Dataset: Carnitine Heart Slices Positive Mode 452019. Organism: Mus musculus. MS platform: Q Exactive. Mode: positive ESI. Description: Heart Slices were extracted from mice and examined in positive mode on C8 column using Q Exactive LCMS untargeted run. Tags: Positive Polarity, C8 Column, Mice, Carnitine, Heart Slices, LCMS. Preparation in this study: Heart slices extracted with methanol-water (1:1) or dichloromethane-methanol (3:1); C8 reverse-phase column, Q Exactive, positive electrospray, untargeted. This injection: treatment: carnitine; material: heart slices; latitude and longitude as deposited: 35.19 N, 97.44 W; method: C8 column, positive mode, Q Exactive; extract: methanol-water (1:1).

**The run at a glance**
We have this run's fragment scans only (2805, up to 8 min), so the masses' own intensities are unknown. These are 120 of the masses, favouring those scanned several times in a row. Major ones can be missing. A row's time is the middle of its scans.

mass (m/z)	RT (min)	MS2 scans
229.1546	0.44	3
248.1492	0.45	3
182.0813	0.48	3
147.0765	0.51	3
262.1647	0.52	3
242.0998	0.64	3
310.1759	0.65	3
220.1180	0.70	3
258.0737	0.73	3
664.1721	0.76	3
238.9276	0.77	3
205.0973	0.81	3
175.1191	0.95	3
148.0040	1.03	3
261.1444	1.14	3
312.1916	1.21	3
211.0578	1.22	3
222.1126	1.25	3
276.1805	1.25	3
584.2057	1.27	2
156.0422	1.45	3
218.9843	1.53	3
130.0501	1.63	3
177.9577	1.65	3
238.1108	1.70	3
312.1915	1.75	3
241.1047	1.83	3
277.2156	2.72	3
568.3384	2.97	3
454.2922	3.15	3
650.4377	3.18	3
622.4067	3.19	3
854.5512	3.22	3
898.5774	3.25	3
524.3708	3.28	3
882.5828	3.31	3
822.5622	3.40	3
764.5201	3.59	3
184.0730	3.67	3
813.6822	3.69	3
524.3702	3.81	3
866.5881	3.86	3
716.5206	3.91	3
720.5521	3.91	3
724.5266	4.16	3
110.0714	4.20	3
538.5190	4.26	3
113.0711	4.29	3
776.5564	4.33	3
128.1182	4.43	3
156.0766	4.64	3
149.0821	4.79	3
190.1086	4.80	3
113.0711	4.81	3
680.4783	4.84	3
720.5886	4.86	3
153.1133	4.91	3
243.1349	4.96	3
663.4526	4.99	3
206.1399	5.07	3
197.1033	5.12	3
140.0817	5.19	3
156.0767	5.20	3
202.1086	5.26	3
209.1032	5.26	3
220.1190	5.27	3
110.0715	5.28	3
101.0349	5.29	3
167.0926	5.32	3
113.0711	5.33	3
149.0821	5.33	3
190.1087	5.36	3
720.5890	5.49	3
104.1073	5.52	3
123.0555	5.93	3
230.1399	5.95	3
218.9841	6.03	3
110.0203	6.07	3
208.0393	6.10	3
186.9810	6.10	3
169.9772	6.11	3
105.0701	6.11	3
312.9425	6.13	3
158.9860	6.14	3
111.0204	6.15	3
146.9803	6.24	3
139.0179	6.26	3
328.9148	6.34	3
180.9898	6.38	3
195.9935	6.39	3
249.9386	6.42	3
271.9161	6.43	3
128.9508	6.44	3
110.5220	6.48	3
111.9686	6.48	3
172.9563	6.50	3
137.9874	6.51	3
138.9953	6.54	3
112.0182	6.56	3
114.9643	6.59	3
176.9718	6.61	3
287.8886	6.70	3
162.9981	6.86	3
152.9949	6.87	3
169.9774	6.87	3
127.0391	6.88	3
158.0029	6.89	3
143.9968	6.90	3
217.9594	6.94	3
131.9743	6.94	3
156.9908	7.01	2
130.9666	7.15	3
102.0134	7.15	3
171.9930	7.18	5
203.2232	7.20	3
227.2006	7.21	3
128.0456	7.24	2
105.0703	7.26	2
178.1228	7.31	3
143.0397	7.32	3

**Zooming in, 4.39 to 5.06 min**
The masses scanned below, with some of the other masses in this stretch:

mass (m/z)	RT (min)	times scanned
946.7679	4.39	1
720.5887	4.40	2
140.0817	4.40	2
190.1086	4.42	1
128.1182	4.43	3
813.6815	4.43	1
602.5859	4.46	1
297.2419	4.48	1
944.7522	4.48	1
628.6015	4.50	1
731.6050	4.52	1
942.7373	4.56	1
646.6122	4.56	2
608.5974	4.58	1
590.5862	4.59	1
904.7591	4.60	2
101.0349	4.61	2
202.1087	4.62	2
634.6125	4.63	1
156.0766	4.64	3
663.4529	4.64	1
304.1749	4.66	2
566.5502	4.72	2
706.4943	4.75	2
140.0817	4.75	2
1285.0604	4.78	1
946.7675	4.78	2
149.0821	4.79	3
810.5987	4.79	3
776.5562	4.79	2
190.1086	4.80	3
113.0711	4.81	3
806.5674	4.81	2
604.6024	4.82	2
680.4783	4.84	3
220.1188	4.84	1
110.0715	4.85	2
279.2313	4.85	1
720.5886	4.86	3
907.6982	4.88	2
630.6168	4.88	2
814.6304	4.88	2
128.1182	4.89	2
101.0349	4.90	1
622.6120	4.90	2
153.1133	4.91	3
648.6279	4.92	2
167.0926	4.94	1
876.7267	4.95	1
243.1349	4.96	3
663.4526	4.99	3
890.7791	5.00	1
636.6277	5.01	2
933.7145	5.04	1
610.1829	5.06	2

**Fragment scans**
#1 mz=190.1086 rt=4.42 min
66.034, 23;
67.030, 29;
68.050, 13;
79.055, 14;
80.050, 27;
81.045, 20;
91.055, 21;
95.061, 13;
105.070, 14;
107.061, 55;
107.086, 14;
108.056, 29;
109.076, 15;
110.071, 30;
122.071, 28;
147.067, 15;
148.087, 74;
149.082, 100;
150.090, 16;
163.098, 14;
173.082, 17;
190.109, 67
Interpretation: The ion is C9H12N5+.
Peak assignments:
  66.034 C4H4N+
  67.030 C3H3N2+
  68.050 C4H6N+
  79.055 C6H7+
  80.050 C5H6N+
  81.045 C4H5N2+
  95.061 C5H7N2+ (loss of C4H5N3)
  107.061 C6H7N2+ (loss of C3H5N3)
  108.056 C5H6N3+ (loss of C4H6N2)
  109.076 C6H9N2+ (loss of C3H3N3)
  110.071 C5H8N3+ (loss of C4H4N2)
  122.071 C6H8N3+ (loss of C3H4N2)
  147.067 C7H7N4+ (loss of C2H5N)
  148.087 C8H10N3+ (loss of CH2N2)
  149.082 C7H9N4+ (loss of C2H3N)
  163.098 C8H11N4+ (loss of HCN)
  173.082 C9H9N4+ (loss of NH3)
  190.109 precursor

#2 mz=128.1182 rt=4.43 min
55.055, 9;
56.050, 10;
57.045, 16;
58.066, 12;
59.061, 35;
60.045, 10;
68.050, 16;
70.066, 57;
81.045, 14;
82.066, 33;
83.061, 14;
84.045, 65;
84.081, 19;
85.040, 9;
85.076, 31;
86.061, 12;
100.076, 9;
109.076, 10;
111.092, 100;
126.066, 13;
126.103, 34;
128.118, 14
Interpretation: The ion is C6H14N3+.
Peak assignments:
  55.055 C4H7+ (loss of C2H7N3)
  56.050 C3H6N+ (loss of C3H8N2)
  57.045 C2H5N2+ (loss of C4H9N)
  58.066 C3H8N+ (loss of C3H6N2)
  59.061 C2H7N2+ (loss of C4H7N)
  68.050 C4H6N+ (loss of C2H8N2)
  70.066 C4H8N+ (loss of C2H6N2)
  82.066 C5H8N+ (loss of CH6N2)
  83.061 C4H7N2+ (loss of C2H7N)
  84.081 C5H10N+ (loss of CH4N2)
  85.076 C4H9N2+ (loss of C2H5N)
  111.092 C6H11N2+ (loss of NH3)
  128.118 precursor

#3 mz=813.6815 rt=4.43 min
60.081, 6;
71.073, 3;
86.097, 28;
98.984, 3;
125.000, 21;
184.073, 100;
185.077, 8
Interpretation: SM 42:2;O2, C47H93N2O6P, [M+H]+; sphingomyelin by its class-specific fragments. Only the total of carbons and double bonds is known.
Peak assignments:
  60.081 C3H10N+
  86.097 C5H12N+
  125.000 C2H6O4P+

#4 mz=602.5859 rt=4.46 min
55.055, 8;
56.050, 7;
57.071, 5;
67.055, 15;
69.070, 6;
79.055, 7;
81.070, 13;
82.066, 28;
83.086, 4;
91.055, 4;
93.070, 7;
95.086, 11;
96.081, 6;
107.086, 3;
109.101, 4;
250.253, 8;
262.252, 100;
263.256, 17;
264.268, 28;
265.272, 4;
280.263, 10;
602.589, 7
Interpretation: The ion is C40H76NO2+. Class: Fatty Acyls.
Peak assignments:
  55.055 C4H7+
  56.050 C3H6N+
  57.071 C4H9+
  67.055 C5H7+
  69.070 C5H9+
  79.055 C6H7+
  81.070 C6H9+
  82.066 C5H8N+
  83.086 C6H11+
  93.070 C7H9+
  95.086 C7H11+
  96.081 C6H10N+
  109.101 C8H13+
  250.253 C17H32N+
  262.252 C18H32N+
  264.268 C18H34N+
  280.263 C18H34NO+
  602.589 precursor

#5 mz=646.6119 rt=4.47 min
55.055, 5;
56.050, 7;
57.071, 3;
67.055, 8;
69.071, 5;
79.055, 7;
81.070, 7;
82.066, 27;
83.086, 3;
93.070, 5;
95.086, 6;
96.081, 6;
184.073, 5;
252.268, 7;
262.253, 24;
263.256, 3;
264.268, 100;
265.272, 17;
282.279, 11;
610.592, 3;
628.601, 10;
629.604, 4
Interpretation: Lipid: Cer 18:1;O2/24:2 (C42H79NO3, [M+H]+).
Peak assignments:
  55.055 C4H7+
  56.050 C3H6N+
  67.055 C5H7+
  69.071 C5H9+
  79.055 C6H7+
  81.070 C6H9+
  82.066 C5H8N+
  93.070 C7H9+
  95.086 C7H11+
  96.081 C6H10N+
  252.268 C17H34N+
  262.253 C18H32N+
  264.268 C18H34N+
  282.279 C18H36NO+
  628.601 C42H78NO2+ (loss of H2O)

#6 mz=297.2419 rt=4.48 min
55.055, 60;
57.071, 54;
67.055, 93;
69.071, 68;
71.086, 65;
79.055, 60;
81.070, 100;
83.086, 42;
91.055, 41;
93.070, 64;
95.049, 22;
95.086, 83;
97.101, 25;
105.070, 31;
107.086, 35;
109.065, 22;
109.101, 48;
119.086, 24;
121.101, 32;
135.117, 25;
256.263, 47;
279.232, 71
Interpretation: The ion is C18H33O3+.
Peak assignments:
  55.055 C4H7+
  57.071 C4H9+
  67.055 C5H7+
  69.071 C5H9+
  71.086 C5H11+
  79.055 C6H7+
  81.070 C6H9+
  83.086 C6H11+
  91.055 C7H7+
  93.070 C7H9+
  95.049 C6H7O+
  95.086 C7H11+
  97.101 C7H13+
  105.070 C8H9+
  107.086 C8H11+
  109.065 C7H9O+
  109.101 C8H13+
  119.086 C9H11+
  121.101 C9H13+
  135.117 C10H15+
  279.232 C18H31O2+ (loss of H2O)

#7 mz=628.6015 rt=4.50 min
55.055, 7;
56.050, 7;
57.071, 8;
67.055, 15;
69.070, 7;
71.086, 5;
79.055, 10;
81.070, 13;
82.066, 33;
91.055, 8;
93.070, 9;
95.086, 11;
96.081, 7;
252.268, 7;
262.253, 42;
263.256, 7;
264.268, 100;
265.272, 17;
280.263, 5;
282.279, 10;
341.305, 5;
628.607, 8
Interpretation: Elutes with scan 5, and together they fit one molecule, C42H79NO3, as [M+H]+ there and [M+H-H2O]+ here. Level 3: Cer 42:3;O2 | C42H79NO3 | [M+H-H2O]+. Sum composition; the individual chains are not resolved.
Peak assignments:
  55.055 C4H7+
  56.050 C3H6N+
  57.071 C4H9+
  67.055 C5H7+
  69.070 C5H9+
  71.086 C5H11+
  79.055 C6H7+
  81.070 C6H9+
  82.066 C5H8N+
  91.055 C7H7+
  93.070 C7H9+
  95.086 C7H11+
  96.081 C6H10N+
  252.268 C17H34N+
  262.253 C18H32N+
  264.268 C18H34N+
  280.263 C18H34NO+
  282.279 C18H36NO+
  628.607 precursor

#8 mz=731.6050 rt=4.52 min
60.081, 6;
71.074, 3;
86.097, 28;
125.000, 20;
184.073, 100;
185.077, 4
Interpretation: Level 3: SM 36:1;O2 | C41H83N2O6P | [M+H]+. Sum composition; the individual chains are not resolved.
Peak assignments:
  60.081 C3H10N+
  86.097 C5H12N+
  125.000 C2H6O4P+

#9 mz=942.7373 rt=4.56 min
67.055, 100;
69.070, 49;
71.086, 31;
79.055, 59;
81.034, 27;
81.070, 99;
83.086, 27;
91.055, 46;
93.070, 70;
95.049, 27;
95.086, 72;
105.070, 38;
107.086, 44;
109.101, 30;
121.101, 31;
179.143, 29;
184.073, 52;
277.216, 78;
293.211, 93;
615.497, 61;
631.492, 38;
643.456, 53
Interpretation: Small ions: 121.101 C9H13+, 109.101 C8H13+, 107.086 C8H11+, 105.070 C8H9+, 95.086 C7H11+, 95.049 C6H7O+, 93.070 C7H9+, 91.055 C7H7+, 83.086 C6H11+, 81.070 C6H9+, 81.034 C5H5O+, 79.055 C6H7+, 71.086 C5H11+, 69.070 C5H9+, 67.055 C5H7+.

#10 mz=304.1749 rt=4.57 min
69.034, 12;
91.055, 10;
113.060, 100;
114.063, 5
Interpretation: The ion is C14H26NO6+. Class: Carboxylic acids and derivatives.
Peak assignments:
  69.034 C4H5O+
  91.055 C7H7+
  113.060 C6H9O2+

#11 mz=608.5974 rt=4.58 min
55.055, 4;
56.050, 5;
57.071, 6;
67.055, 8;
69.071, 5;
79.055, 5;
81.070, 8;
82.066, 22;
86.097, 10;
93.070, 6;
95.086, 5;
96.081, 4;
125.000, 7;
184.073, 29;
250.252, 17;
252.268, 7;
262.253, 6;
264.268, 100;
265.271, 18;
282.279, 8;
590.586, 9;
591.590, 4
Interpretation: Lipid: Cer 18:1;O2/21:0 (C39H77NO3, [M+H]+). Double-bond positions are not determined.
Peak assignments:
  56.050 C3H6N+
  57.071 C4H9+
  67.055 C5H7+
  69.071 C5H9+
  79.055 C6H7+
  81.070 C6H9+
  82.066 C5H8N+
  93.070 C7H9+
  95.086 C7H11+
  96.081 C6H10N+
  250.252 C17H32N+
  252.268 C17H34N+
  262.253 C18H32N+
  264.268 C18H34N+
  282.279 C18H36NO+
  590.586 C39H76NO2+ (loss of H2O)

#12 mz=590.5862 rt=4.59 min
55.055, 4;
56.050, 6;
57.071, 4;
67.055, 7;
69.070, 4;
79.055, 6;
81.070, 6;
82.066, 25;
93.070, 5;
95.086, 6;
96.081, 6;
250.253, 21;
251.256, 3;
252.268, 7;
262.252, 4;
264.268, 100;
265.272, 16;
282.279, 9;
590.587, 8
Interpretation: Comes out with scan 11, and together they fit one molecule, C39H77NO3, as [M+H]+ there and [M+H-H2O]+ here. Lipid: Cer 18:1;O2/21:0 (C39H77NO3, [M+H-H2O]+). Double-bond positions are not determined.
Peak assignments:
  55.055 C4H7+
  56.050 C3H6N+
  57.071 C4H9+
  67.055 C5H7+
  79.055 C6H7+
  81.070 C6H9+
  82.066 C5H8N+
  93.070 C7H9+
  95.086 C7H11+
  96.081 C6H10N+
  250.253 C17H32N+
  252.268 C17H34N+
  264.268 C18H34N+
  282.279 C18H36NO+
  590.587 precursor

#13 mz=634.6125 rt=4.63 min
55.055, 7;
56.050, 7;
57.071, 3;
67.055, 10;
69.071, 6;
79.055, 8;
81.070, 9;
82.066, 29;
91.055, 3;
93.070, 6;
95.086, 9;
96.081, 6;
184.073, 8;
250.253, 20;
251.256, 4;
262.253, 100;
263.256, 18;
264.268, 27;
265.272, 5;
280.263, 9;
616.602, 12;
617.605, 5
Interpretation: C41H80NO3+; most likely C41H79NO3 as [M+H]+. No structure assigned. Class: Fatty Acyls.
Peak assignments:
  55.055 C4H7+
  56.050 C3H6N+
  67.055 C5H7+
  69.071 C5H9+
  79.055 C6H7+
  81.070 C6H9+
  82.066 C5H8N+
  93.070 C7H9+
  95.086 C7H11+
  96.081 C6H10N+
  250.253 C17H32N+
  262.253 C18H32N+
  264.268 C18H34N+
  280.263 C18H34NO+
  616.602 C41H78NO2+ (loss of H2O)

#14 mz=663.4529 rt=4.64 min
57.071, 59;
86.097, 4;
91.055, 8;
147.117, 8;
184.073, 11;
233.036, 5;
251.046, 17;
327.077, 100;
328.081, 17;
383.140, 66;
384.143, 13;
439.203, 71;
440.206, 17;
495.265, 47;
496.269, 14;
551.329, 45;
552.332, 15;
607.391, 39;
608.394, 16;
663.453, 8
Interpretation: [M+H]+ of C42H63O4P. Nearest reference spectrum Tris(2,4-di-tert-butylphenyl)phosphate, CC(C)(C)c1ccc(OP(=O)(Oc2ccc(C(C)(C)C)cc2C(C)(C)C)Oc2ccc(C(C)(C)C)cc2C(C)(C)C)c(C(C)(C)C)c1; the fit is partial, so an isomer is as likely. Belongs to Organic acids and derivatives > Organic phosphoric acids and derivatives.
Peak assignments:
  327.077 C18H16O4P+
  383.140 C22H24O4P+
  439.203 C26H32O4P+
  495.265 C30H40O4P+
  551.329 C34H48O4P+
  607.391 C38H56O4P+ (loss of C4H8)
  663.453 precursor

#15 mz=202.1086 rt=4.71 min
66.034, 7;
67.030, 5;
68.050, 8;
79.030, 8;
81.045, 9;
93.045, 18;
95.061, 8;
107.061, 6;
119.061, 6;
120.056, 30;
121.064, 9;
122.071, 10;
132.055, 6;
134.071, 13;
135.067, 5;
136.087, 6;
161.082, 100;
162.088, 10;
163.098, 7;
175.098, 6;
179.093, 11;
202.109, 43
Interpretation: The ion is C10H12N5+.
Peak assignments:
  66.034 C4H4N+
  67.030 C3H3N2+
  68.050 C4H6N+
  79.030 C4H3N2+
  81.045 C4H5N2+
  93.045 C5H5N2+
  95.061 C5H7N2+
  107.061 C6H7N2+ (loss of C4H5N3)
  119.061 C7H7N2+ (loss of C3H5N3)
  120.056 C6H6N3+ (loss of C4H6N2)
  122.071 C6H8N3+ (loss of C4H4N2)
  132.055 C7H6N3+ (loss of C3H6N2)
  134.071 C7H8N3+ (loss of C3H4N2)
  135.067 C6H7N4+ (loss of C4H5N)
  136.087 C7H10N3+ (loss of C3H2N2)
  161.082 C8H9N4+ (loss of C2H3N)
  163.098 C8H11N4+ (loss of C2HN)
  175.098 C9H11N4+ (loss of HCN)
  202.109 precursor

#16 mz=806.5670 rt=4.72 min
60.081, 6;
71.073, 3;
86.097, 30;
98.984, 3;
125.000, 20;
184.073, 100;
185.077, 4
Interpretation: Fragments are those of a phosphatidylcholine. Mass fits PC 38:6, C46H80NO8P, as [M+H]+. Only the total of carbons and double bonds is known.
Peak assignments:
  60.081 C3H10N+
  86.097 C5H12N+
  125.000 C2H6O4P+

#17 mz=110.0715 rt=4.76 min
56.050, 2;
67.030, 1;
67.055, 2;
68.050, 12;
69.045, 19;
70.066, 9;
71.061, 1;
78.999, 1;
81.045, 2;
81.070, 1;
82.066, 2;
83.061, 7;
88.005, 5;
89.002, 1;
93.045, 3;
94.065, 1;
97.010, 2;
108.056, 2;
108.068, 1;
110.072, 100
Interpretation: The ion is C5H8N3+.
Peak assignments:
  56.050 C3H6N+ (loss of C2H2N2)
  68.050 C4H6N+ (loss of CH2N2)
  69.045 C3H5N2+ (loss of C2H3N)
  70.066 C4H8N+ (loss of CN2)
  71.061 C3H7N2+ (loss of C2HN)
  81.045 C4H5N2+ (loss of CH3N)
  83.061 C4H7N2+ (loss of HCN)
  93.045 C5H5N2+ (loss of NH3)

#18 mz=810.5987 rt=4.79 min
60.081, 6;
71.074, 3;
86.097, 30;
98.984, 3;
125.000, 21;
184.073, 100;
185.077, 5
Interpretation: PC 38:4, C46H84NO8P, [M+H]+; phosphatidylcholine by its class-specific fragments.
Peak assignments:
  60.081 C3H10N+
  86.097 C5H12N+
  125.000 C2H6O4P+

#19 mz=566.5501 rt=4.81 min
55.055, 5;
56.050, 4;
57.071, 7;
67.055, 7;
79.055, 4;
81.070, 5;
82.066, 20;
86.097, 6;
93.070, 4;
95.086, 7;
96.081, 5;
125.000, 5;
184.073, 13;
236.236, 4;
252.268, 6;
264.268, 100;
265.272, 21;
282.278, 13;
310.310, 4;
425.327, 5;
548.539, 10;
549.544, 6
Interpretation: Cer 18:1;O2/18:0, C36H71NO3, [M+H]+; ceramide by its class-specific fragments.
Peak assignments:
  55.055 C4H7+
  56.050 C3H6N+
  57.071 C4H9+
  67.055 C5H7+
  81.070 C6H9+
  82.066 C5H8N+
  93.070 C7H9+
  95.086 C7H11+
  96.081 C6H10N+
  252.268 C17H34N+
  264.268 C18H34N+
  548.539 C36H70NO2+ (loss of H2O)

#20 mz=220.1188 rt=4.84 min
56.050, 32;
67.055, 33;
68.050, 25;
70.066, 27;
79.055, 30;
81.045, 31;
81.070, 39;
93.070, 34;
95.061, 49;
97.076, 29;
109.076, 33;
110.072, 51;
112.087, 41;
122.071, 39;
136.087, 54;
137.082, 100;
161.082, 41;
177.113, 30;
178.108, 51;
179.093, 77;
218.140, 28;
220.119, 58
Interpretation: Best ion formula, uncertain: C10H14N5O+.
Peak assignments:
  56.050 C3H6N+
  67.055 C5H7+
  68.050 C4H6N+
  70.066 C4H8N+
  79.055 C6H7+
  81.045 C4H5N2+
  81.070 C6H9+
  93.070 C7H9+
  95.061 C5H7N2+
  97.076 C5H9N2+
  109.076 C6H9N2+
  110.072 C5H8N3+
  112.087 C5H10N3+
  122.071 C6H8N3+ (loss of C4H6N2O)
  136.087 C7H10N3+ (loss of C3H4N2O)
  137.082 C6H9N4+ (loss of C4H5NO)
  161.082 C8H9N4+ (loss of C2H5NO)
  178.108 C8H12N5+ (loss of C2H2O)
  179.093 C8H11N4O+ (loss of C2H3N)
  220.119 precursor

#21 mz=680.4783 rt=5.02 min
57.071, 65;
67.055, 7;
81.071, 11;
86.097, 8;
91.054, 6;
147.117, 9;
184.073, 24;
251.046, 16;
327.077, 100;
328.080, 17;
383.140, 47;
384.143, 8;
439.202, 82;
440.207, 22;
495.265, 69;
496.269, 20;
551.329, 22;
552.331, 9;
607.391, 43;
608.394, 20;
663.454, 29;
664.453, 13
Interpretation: Best ion formula, uncertain: C42H67NO4P+. Class: Organic phosphoric acids and derivatives.
Peak assignments:
  57.071 C4H9+
  67.055 C5H7+
  81.071 C6H9+
  91.054 C7H7+
  147.117 C11H15+
  383.140 C22H24O4P+
  495.265 C30H40O4P+
  551.329 C34H48O4P+
  607.391 C38H56O4P+ (loss of C4H11N)
  663.454 C42H64O4P+ (loss of NH3)
  664.453 C41H63NO4P+ (loss of CH4)

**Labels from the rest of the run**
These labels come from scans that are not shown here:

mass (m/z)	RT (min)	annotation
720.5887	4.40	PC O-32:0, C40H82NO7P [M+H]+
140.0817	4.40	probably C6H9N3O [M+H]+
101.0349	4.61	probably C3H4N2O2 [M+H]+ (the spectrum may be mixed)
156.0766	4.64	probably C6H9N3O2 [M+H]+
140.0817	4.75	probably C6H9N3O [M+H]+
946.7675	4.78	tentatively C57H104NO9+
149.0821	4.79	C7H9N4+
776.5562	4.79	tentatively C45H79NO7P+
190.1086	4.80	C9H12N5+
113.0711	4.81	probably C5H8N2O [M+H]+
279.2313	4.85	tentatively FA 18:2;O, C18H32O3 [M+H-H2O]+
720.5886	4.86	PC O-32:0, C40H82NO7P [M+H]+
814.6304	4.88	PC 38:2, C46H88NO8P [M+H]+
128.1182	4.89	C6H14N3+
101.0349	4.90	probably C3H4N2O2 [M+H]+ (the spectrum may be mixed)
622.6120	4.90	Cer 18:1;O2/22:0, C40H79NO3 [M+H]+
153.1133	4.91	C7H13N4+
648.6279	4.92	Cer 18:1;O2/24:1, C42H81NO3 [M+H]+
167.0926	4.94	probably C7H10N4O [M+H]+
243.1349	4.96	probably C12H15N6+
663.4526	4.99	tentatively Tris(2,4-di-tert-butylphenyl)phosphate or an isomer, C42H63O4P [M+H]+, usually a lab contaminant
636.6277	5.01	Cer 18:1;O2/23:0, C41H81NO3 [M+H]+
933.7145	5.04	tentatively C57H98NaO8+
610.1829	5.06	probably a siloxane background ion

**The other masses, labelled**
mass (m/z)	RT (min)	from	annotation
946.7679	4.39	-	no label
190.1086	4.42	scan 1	C9H12N5+
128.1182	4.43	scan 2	C6H14N3+
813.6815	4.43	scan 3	SM 42:2;O2, C47H93N2O6P [M+H]+
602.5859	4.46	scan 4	C40H76NO2+
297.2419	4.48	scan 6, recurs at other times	C18H33O3+ (perhaps background, or a peak's tail)
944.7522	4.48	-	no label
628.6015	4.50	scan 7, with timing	probably [M+H-H2O]+ of the molecule that gives 646.6122 (Cer 18:1;O2/24:2)
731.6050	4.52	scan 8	SM 36:1;O2, C41H83N2O6P [M+H]+
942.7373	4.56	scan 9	no label
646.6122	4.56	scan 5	Cer 18:1;O2/24:2, C42H79NO3 [M+H]+
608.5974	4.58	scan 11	Cer 18:1;O2/21:0, C39H77NO3 [M+H]+
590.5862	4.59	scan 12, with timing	probably [M+H-H2O]+ of the molecule that gives 608.5974 (Cer 18:1;O2/21:0)
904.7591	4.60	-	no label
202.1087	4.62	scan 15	C10H12N5+
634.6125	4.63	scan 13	probably C41H79NO3 [M+H]+
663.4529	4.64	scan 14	tentatively Tris(2,4-di-tert-butylphenyl)phosphate or an isomer, C42H63O4P [M+H]+, usually a lab contaminant
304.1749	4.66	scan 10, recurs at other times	C14H26NO6+ (perhaps background, or a peak's tail)
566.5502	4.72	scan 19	Cer 18:1;O2/18:0, C36H71NO3 [M+H]+
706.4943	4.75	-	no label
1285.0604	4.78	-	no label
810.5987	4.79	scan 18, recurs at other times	PC 38:4, C46H84NO8P [M+H]+ (perhaps background, or a peak's tail)
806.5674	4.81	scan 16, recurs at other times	PC 38:6, C46H80NO8P [M+H]+ (perhaps background, or a peak's tail)
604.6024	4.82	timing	probably [M+H-H2O]+ of the molecule that gives 622.6120 (Cer 18:1;O2/22:0)
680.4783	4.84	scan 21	tentatively C42H67NO4P+
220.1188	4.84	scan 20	tentatively C10H14N5O+
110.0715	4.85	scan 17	C5H8N3+
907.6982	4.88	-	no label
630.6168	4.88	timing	probably [M+H-H2O]+ of the molecule that gives 648.6279 (Cer 18:1;O2/24:1)
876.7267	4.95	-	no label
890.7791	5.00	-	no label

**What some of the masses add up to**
- At 4.56 min, 2 masses probably come from one molecule, Cer 18:1;O2/24:2 (C42H79NO3): 646.6122 [M+H]+ and 628.6015 [M+H-H2O]+.
- At 4.58 min, 2 masses probably come from one molecule, Cer 18:1;O2/21:0 (C39H77NO3): 608.5974 [M+H]+ and 590.5862 [M+H-H2O]+.
- At 4.90 min, 2 masses probably come from one molecule, Cer 18:1;O2/22:0 (C40H79NO3): 622.6120 [M+H]+ and 604.6024 [M+H-H2O]+.
- At 4.92 min, 2 masses probably come from one molecule, Cer 18:1;O2/24:1 (C42H81NO3): 648.6279 [M+H]+ and 630.6168 [M+H-H2O]+.